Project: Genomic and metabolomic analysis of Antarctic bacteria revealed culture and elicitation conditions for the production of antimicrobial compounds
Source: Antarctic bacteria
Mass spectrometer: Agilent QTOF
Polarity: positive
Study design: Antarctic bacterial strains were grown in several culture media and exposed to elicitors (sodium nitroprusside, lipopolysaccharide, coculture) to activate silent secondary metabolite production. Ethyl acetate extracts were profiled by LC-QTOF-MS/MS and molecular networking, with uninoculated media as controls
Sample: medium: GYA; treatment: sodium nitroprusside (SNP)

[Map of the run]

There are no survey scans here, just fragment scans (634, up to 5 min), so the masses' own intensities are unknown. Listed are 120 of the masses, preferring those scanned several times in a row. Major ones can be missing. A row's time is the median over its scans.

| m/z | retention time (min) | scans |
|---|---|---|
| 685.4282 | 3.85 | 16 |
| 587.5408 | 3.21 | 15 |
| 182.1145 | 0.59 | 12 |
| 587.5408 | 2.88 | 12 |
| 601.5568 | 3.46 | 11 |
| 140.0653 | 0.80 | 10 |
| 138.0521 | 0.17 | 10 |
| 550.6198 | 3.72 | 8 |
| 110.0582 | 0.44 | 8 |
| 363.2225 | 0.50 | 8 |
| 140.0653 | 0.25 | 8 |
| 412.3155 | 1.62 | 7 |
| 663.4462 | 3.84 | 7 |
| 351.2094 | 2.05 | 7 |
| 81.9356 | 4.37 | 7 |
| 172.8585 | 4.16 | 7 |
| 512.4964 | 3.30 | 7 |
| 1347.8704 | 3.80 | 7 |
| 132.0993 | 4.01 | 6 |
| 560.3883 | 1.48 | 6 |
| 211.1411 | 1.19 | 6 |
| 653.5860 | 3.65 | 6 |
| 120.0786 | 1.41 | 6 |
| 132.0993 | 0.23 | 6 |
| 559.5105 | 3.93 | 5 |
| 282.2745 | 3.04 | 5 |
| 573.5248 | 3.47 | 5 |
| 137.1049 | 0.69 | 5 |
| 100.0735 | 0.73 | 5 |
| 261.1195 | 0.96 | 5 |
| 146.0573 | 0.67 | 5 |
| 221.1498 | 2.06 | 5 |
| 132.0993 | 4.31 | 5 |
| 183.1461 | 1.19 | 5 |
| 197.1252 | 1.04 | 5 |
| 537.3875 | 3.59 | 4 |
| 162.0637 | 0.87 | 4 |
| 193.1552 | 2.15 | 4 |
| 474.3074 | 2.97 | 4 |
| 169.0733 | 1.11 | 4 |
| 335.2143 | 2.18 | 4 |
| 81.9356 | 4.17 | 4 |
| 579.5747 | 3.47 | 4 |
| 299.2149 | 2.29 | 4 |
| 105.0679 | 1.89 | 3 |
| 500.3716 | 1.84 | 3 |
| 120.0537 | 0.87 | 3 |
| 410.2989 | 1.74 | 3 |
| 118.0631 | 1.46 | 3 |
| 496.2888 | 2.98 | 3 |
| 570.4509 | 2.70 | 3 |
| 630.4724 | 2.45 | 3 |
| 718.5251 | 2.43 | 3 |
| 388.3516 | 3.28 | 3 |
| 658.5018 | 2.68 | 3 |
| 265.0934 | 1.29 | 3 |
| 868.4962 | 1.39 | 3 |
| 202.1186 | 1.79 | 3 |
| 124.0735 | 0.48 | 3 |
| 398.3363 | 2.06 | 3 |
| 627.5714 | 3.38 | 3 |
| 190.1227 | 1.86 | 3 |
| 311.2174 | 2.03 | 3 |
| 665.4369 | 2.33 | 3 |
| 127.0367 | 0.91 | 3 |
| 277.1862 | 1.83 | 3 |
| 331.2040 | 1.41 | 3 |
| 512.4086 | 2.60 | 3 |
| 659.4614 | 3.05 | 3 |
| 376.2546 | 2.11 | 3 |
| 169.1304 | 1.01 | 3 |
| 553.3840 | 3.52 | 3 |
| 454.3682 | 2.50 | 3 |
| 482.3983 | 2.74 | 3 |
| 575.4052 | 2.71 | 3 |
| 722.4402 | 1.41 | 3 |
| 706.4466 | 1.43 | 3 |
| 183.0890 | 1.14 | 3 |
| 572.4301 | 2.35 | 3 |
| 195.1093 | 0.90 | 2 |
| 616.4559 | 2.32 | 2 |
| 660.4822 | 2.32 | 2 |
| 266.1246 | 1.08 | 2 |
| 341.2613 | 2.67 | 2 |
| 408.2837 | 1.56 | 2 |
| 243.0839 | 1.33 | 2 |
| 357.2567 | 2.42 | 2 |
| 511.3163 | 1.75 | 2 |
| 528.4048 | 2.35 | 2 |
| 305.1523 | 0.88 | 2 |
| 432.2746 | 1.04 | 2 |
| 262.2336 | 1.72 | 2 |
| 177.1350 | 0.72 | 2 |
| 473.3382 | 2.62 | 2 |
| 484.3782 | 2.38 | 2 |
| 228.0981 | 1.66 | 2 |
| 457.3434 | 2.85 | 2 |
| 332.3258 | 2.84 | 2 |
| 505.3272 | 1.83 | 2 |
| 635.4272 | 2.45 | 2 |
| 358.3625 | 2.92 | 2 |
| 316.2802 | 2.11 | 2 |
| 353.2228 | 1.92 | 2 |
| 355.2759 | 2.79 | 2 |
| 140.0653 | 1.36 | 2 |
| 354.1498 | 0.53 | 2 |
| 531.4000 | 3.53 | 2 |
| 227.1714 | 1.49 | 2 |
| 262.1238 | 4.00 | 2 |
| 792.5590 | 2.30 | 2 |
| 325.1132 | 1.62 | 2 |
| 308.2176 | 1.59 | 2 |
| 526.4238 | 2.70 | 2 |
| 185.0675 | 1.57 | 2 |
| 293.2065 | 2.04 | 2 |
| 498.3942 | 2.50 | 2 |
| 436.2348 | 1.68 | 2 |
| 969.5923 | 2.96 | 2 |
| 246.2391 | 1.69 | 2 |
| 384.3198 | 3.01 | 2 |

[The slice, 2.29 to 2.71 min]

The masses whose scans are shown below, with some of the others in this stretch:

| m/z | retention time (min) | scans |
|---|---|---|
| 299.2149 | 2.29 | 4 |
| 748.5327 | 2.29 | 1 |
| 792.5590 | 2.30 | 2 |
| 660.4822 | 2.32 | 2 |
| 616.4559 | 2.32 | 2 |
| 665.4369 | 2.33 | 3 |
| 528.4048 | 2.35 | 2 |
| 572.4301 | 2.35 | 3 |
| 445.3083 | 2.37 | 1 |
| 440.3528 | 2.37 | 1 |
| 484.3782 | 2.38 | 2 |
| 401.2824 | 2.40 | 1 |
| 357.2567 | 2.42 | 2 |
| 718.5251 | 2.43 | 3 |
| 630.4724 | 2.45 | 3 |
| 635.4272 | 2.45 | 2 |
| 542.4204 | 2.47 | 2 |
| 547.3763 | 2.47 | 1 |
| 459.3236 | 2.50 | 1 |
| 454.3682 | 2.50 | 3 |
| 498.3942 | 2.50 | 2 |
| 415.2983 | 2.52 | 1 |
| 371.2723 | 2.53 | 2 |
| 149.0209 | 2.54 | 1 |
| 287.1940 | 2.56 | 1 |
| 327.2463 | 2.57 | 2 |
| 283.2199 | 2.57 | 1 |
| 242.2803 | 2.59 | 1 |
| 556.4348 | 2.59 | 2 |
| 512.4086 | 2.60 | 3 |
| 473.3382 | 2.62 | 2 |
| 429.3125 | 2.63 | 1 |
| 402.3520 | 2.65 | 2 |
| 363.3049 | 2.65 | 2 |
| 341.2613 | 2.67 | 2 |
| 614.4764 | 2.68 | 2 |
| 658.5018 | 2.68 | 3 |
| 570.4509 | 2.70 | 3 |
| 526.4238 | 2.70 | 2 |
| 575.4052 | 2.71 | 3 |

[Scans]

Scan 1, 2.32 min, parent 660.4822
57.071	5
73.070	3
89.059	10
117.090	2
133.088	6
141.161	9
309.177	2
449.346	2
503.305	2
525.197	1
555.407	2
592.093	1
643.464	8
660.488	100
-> Tentative composition C32H70NO12+. A better scan would help confirm this.
Fragment ions: 57.071 = C4H9+; 89.059 = C4H9O2+; 117.090 = C6H13O2+; 503.305 = C22H47O12+ (loss of C10H23N); 555.407 = C28H59O10+ (loss of C4H11NO2); 643.464 = C32H67O12+ (loss of NH3); 660.488 = precursor

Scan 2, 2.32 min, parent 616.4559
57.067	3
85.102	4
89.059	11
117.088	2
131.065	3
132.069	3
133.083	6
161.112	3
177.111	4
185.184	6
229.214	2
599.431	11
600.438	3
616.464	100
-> Ion formula C30H66NO11+; adduct and structure open. A better scan would help confirm this.

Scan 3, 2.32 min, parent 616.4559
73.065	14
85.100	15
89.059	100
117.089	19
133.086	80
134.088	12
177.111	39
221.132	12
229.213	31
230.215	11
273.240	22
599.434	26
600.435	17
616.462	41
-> Ion C30H66NO11+, likely [M+NH4]+ of C30H62O11; structure open. Likely class: Organooxygen compounds.
Chance of each structure for C30H62O11 [M+NH4]+: CCCCCCCCCCOCCOCCOCCOCCOCCOCCOCCOCCOCCOCCO, p=0.46; other, p=0.54
Fragment ions: 73.065 = C4H9O+; 85.100 = C6H13+; 89.059 = C4H9O2+; 133.086 = C6H13O3+; 177.111 = C8H17O4+; 221.132 = C17H17+; 229.213 = C14H29O2+; 273.240 = C16H33O3+; 599.434 = C30H63O11+ (loss of NH3); 600.435 = C29H62NO11+ (loss of CH4); 616.462 = precursor

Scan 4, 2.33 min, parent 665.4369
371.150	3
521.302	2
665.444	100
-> Tentative composition C32H66NaO12+. This ion alone may not settle the call.
Fragment ions: 371.150 = C14H27O11+; 665.444 = precursor

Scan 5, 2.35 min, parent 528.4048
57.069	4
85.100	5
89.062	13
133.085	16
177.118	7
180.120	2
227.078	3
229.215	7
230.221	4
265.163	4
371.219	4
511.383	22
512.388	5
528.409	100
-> [M+NH4]+ of C26H54O9; a weak lead is CCCCCCCCCCOCCOCCOCCOCCOCCOCCOCCOCCO or something close to it. A better scan would help confirm this.
Fragment ions: 57.069 = C4H9+; 85.100 = C6H13+; 133.085 = C6H13O3+; 229.215 = C14H29O2+; 265.163 = C12H25O6+; 511.383 = C26H55O9+ (loss of NH3); 528.409 = precursor

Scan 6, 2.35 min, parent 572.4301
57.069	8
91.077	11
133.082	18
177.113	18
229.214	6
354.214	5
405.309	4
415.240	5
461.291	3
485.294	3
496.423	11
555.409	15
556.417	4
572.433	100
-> Ion formula C28H62NO10+; adduct and structure open. A better scan would help confirm this.

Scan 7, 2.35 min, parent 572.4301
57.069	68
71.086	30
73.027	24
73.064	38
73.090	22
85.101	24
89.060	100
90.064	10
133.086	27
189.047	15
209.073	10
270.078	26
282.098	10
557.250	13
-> Ion formula C28H62NO10+; adduct and structure open. A better scan would help confirm this.
Fragment ions: 57.069 = C4H9+; 71.086 = C5H11+; 73.027 = C3H5O2+; 73.064 = C4H9O+; 85.101 = C6H13+; 89.060 = C4H9O2+; 133.086 = C6H13O3+

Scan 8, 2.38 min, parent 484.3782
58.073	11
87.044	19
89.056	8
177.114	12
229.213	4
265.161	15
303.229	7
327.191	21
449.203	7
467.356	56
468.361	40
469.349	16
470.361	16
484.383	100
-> Tentative composition C24H54NO8+. A better scan would help confirm this.

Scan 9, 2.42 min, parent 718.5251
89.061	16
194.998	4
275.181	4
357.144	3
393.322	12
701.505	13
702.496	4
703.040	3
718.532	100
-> Tentative composition C35H76NO13+. A better scan would help confirm this.
Fragment ions: 89.061 = C4H9O2+; 275.181 = C21H23+; 393.322 = C21H45O6+; 701.505 = C35H73O13+ (loss of NH3); 702.496 = C34H72NO13+ (loss of CH4); 718.532 = precursor

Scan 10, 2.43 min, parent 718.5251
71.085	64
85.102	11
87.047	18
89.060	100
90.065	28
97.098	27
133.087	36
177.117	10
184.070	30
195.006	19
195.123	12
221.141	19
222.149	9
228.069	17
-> Fragments with one fitting formula: 89.060 C4H9O2+, 85.102 C6H13+, 71.085 C5H11+. Possible markers: 89.060 (polyethylene glycol unit).

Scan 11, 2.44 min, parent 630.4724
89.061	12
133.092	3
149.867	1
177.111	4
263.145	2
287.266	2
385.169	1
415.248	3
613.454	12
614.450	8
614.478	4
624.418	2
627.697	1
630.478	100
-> Ion formula C31H68NO11+; adduct and structure open. Likely class: Organooxygen compounds. A better scan would help confirm this.
Fragment ions: 89.061 = C4H9O2+; 177.111 = C8H17O4+; 613.454 = C31H65O11+ (loss of NH3); 614.450 = C30H64NO11+ (loss of CH4); 630.478 = precursor

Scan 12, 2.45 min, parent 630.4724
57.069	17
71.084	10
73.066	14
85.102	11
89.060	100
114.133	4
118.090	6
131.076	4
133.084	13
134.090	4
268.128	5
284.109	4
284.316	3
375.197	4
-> [M+NH4]+ of C31H64O11; a weak lead is CCCCCCCCCCCOCCOCCOCCOCCOCCOCCOCCOCCOCCOCCO or something close to it. Likely class: Organooxygen compounds.
Fragment ions: 57.069 = C4H9+; 71.084 = C5H11+; 73.066 = C4H9O+; 85.102 = C6H13+; 89.060 = C4H9O2+; 133.084 = C6H13O3+

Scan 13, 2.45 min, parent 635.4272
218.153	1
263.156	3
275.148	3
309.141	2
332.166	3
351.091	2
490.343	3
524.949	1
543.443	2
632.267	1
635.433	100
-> Comes out with scan 12, and together they fit one molecule, C31H64O11, as [M+NH4]+ there and [M+Na]+ here. So this ion is probably C31H64NaO11+.

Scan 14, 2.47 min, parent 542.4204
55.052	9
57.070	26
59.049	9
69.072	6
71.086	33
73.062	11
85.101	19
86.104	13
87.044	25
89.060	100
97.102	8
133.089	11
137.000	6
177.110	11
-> [M+NH4]+ of C27H56O9; a weak lead is CCCCCCCCCCCOCCOCCOCCOCCOCCOCCOCCOCCO or something close to it. Likely class: Organooxygen compounds.
Fragment ions: 57.070 = C4H9+; 59.049 = C3H7O+; 71.086 = C5H11+; 85.101 = C6H13+; 87.044 = C4H7O2+; 89.060 = C4H9O2+; 97.102 = C7H13+; 177.110 = C8H17O4+

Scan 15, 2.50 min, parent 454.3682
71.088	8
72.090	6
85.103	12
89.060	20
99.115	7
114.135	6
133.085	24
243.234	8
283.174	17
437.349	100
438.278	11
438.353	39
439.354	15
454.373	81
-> Ion C23H52NO7+, likely [M+NH4]+ of C23H48O7; structure open. Likely class: Organooxygen compounds. A better scan would help confirm this.
Chance of each structure for C23H48O7 [M+NH4]+: CCCCCCCCCCCOCCOCCOCCOCCOCCOCCO, p=0.17; other, p=0.83
Fragment ions: 89.060 = C4H9O2+; 133.085 = C6H13O3+; 283.174 = C12H27O7+ (loss of C11H25N); 437.349 = C23H49O7+ (loss of NH3); 454.373 = precursor

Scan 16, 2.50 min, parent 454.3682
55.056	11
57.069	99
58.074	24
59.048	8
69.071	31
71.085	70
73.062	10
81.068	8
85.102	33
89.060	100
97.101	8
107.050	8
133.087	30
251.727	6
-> [M+NH4]+ of C23H48O7; a weak lead is CCCCCCCCCCCOCCOCCOCCOCCOCCOCCO or something close to it.
Fragment ions: 57.069 = C4H9+; 59.048 = C3H7O+; 69.071 = C5H9+; 71.085 = C5H11+; 85.102 = C6H13+; 89.060 = C4H9O2+; 97.101 = C7H13+; 107.050 = C7H7O+; 133.087 = C6H13O3+

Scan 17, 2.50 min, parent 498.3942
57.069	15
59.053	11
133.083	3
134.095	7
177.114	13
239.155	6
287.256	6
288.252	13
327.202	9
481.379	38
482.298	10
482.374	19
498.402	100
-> Ion formula C25H56NO8+; adduct and structure open. A better scan would help confirm this.

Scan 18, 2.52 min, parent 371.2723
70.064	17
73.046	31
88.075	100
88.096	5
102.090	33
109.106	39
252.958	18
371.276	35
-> Fragments with one fitting formula: 88.075 C4H10NO+, 70.064 C4H8N+. Possible markers: 70.064 (proline immonium).

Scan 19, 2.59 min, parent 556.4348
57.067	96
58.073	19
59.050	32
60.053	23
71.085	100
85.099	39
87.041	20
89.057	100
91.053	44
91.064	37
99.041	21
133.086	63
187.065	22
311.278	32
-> Tentative composition C28H62NO9+. A better scan would help confirm this.

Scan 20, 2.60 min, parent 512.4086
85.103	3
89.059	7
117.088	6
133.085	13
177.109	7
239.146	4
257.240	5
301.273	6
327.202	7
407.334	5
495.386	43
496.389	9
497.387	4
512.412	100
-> [M+NH4]+ of C26H54O8; a weak lead is Dodecylheptaglycol, CCCCCCCCCCCCOCCOCCOCCOCCOCCOCCOCCO or something close to it.
Fragment ions: 89.059 = C4H9O2+; 133.085 = C6H13O3+; 239.146 = C10H23O6+; 327.202 = C14H31O8+ (loss of C12H27N); 407.334 = C22H47O6+ (loss of C4H11NO2); 495.386 = C26H55O8+ (loss of NH3); 512.412 = precursor

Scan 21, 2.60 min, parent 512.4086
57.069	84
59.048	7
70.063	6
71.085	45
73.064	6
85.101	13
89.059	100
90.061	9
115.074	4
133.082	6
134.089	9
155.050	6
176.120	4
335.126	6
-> [M+NH4]+ of C26H54O8; a weak lead is Dodecylheptaglycol, CCCCCCCCCCCCOCCOCCOCCOCCOCCOCCOCCO or something close to it. Likely class: Organooxygen compounds.
Fragment ions: 57.069 = C4H9+; 59.048 = C3H7O+; 71.085 = C5H11+; 73.064 = C4H9O+; 85.101 = C6H13+; 89.059 = C4H9O2+; 115.074 = C6H11O2+

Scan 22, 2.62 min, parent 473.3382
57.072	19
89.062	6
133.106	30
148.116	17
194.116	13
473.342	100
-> Tentative composition C24H50NaO7+. This ion alone may not settle the call.

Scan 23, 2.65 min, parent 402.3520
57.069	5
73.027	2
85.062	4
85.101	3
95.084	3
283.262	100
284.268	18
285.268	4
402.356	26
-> [M]+ of C23H48NO4; a weak lead is 2-hexadecanoyloxyethyl-bis(2-hydroxyethyl)-methylazanium, CCCCCCCCCCCCCCCC(=O)OCC[N+](C)(CCO)CCO or something close to it.
Fragment ions: 57.069 = C4H9+; 283.262 = C18H35O2+ (loss of C5H13NO2); 402.356 = precursor

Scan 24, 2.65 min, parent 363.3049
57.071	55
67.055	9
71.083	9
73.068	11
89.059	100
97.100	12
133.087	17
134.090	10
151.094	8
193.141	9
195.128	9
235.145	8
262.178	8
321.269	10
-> Fragments with one fitting formula: 97.100 C7H13+, 89.059 C4H9O2+, 67.055 C5H7+, 57.071 C4H9+. Possible markers: 89.059 (polyethylene glycol unit).

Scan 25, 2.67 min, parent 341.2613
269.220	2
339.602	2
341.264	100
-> Tentative composition C18H38NaO4+. This ion alone may not settle the call.

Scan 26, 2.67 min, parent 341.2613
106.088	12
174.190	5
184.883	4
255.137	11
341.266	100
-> Ion formula C18H38NaO4+; adduct and structure open. This ion alone may not settle the call.

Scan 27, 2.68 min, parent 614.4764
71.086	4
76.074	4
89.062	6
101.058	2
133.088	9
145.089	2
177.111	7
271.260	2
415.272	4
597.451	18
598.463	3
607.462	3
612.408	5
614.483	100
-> Tentative composition C31H68NO10+. A better scan would help confirm this.
Fragment ions: 71.086 = C5H11+; 101.058 = C5H9O2+; 177.111 = C8H17O4+; 271.260 = C17H35O2+; 597.451 = C31H65O10+ (loss of NH3); 614.483 = precursor

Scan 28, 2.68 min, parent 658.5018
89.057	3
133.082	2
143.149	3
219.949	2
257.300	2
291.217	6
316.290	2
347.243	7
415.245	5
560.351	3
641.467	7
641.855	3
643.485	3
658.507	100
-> Tentative composition C33H72NO11+. A better scan would help confirm this.

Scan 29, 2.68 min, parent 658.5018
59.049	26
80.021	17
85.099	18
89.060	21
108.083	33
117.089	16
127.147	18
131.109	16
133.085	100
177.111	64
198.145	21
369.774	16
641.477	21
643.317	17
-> Ion C33H72NO11+, likely [M+NH4]+ of C33H68O11; structure open. A better scan would help confirm this.
Chance of each structure for C33H68O11 [M+NH4]+: C13-Alcohol-10-ethoxylate, CCCCCCCCCCCCCOCCOCCOCCOCCOCCOCCOCCOCCOCCOCCO, p=0.31; CCCCCCCCCCCCOCCOCCCOCCOCCOCCOCCOCCOCCOCCOCCO, p=0.03; CC(C)CCCCCCCCCCOCCOCCOCCOCCOCCOCCOCCOCCOCCOCCO, p=0.03; CCCCCCCOCCOCCOCCOCCOCCOCCOCCOCCOCCOCCOCCCCCC, p=0.03; other, p=0.60
Fragment ions: 59.049 = C3H7O+; 89.060 = C4H9O2+; 127.147 = C9H19+; 133.085 = C6H13O3+; 177.111 = C8H17O4+; 641.477 = C33H69O11+ (loss of NH3)

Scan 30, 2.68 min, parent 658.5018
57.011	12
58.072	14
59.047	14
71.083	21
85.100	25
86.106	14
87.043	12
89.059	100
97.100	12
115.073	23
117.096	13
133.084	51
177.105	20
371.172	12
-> Tentative composition C33H72NO11+. A better scan would help confirm this.

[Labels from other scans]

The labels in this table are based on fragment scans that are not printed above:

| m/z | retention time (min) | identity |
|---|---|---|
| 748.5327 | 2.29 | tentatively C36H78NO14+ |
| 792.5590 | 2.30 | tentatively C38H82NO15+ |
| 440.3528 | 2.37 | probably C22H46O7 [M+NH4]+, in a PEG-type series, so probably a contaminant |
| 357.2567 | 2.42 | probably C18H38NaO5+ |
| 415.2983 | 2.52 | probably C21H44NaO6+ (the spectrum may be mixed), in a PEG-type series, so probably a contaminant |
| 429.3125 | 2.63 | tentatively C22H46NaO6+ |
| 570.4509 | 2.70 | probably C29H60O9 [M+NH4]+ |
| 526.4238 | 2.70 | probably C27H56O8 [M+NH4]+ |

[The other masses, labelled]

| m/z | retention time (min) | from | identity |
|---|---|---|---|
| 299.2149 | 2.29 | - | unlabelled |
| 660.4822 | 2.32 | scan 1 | tentatively C32H70NO12+, in a PEG-type series, so probably a contaminant |
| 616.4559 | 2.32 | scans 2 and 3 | probably C30H62O11 [M+NH4]+, in a PEG-type series, so probably a contaminant |
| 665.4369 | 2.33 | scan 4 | tentatively C32H66NaO12+ |
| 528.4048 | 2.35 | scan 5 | tentatively CCCCCCCCCCOCCOCCOCCOCCOCCOCCOCCOCCO or an isomer, C26H54O9 [M+NH4]+, usually a lab contaminant |
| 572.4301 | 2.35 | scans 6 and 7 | probably C28H62NO10+, in a PEG-type series, so probably a contaminant |
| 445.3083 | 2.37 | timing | probably [M+Na]+ of the molecule that gives 440.3528 (C22H46O7), in a PEG-type series, so probably a contaminant |
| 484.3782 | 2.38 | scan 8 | tentatively C24H54NO8+, in a PEG-type series, so probably a contaminant |
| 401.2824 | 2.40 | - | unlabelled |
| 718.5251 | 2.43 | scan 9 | tentatively C35H76NO13+ |
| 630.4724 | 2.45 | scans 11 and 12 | tentatively CCCCCCCCCCCOCCOCCOCCOCCOCCOCCOCCOCCOCCOCCO or an isomer, C31H64O11 [M+NH4]+, usually a lab contaminant |
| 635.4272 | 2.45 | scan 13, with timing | probably [M+Na]+ of the molecule that gives 630.4724 (tentatively CCCCCCCCCCCOCCOCCOCCOCCOCCOCCOCCOCCOCCOCCO or an isomer), usually a lab contaminant |
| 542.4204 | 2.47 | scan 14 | tentatively CCCCCCCCCCCOCCOCCOCCOCCOCCOCCOCCOCCO or an isomer, C27H56O9 [M+NH4]+, usually a lab contaminant |
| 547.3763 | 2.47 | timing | probably [M+Na]+ of the molecule that gives 542.4204 (tentatively CCCCCCCCCCCOCCOCCOCCOCCOCCOCCOCCOCCO or an isomer), usually a lab contaminant |
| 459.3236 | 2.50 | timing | probably [M+Na]+ of the molecule that gives 454.3682 (tentatively CCCCCCCCCCCOCCOCCOCCOCCOCCOCCO or an isomer), usually a lab contaminant |
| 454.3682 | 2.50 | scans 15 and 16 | tentatively CCCCCCCCCCCOCCOCCOCCOCCOCCOCCO or an isomer, C23H48O7 [M+NH4]+, usually a lab contaminant |
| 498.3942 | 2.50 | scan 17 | probably C25H56NO8+ |
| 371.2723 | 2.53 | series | probably a PEG-type polymer or detergent, in a series 44.026 Da apart in neutral mass |
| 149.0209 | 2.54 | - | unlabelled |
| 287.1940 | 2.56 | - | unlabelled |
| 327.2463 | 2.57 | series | probably a PEG-type polymer or detergent, in a series 44.026 Da apart in neutral mass |
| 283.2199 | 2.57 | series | probably a PEG-type polymer or detergent, in a series 44.026 Da apart in neutral mass |
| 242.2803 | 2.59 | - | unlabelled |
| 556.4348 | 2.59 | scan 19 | tentatively C28H62NO9+ |
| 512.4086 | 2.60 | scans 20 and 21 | tentatively Dodecylheptaglycol or an isomer, C26H54O8 [M+NH4]+, usually a lab contaminant |
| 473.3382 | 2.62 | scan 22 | tentatively C24H50NaO7+ |
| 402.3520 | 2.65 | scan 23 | tentatively 2-hexadecanoyloxyethyl-bis(2-hydroxyethyl)-methylazanium or an isomer, C23H48NO4 [M]+, usually a lab contaminant |
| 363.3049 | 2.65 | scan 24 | unlabelled |
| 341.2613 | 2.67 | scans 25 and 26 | tentatively C18H38NaO4+ |
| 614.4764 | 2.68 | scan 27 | tentatively C31H68NO10+ |
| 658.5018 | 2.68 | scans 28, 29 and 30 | probably C33H68O11 [M+NH4]+ |
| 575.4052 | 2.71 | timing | probably [M+Na]+ of the molecule that gives 570.4509 (C29H60O9) |

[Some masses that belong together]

- At 2.37 min, 2 masses probably come from one molecule, C22H46O7, in a PEG-type series, so probably a contaminant: 440.3528 [M+NH4]+ and 445.3083 [M+Na]+.
- At 2.45 min, 2 masses probably come from one molecule, tentatively CCCCCCCCCCCOCCOCCOCCOCCOCCOCCOCCOCCOCCOCCO or an isomer (C31H64O11), usually a lab contaminant: 630.4724 [M+NH4]+ and 635.4272 [M+Na]+.
- At 2.47 min, 2 masses probably come from one molecule, tentatively CCCCCCCCCCCOCCOCCOCCOCCOCCOCCOCCOCCO or an isomer (C27H56O9), usually a lab contaminant: 542.4204 [M+NH4]+ and 547.3763 [M+Na]+.
- At 2.50 min, 2 masses probably come from one molecule, tentatively CCCCCCCCCCCOCCOCCOCCOCCOCCOCCO or an isomer (C23H48O7), usually a lab contaminant: 454.3682 [M+NH4]+ and 459.3236 [M+Na]+.
- At 2.70 min, 2 masses probably come from one molecule, C29H60O9: 570.4509 [M+NH4]+ and 575.4052 [M+Na]+.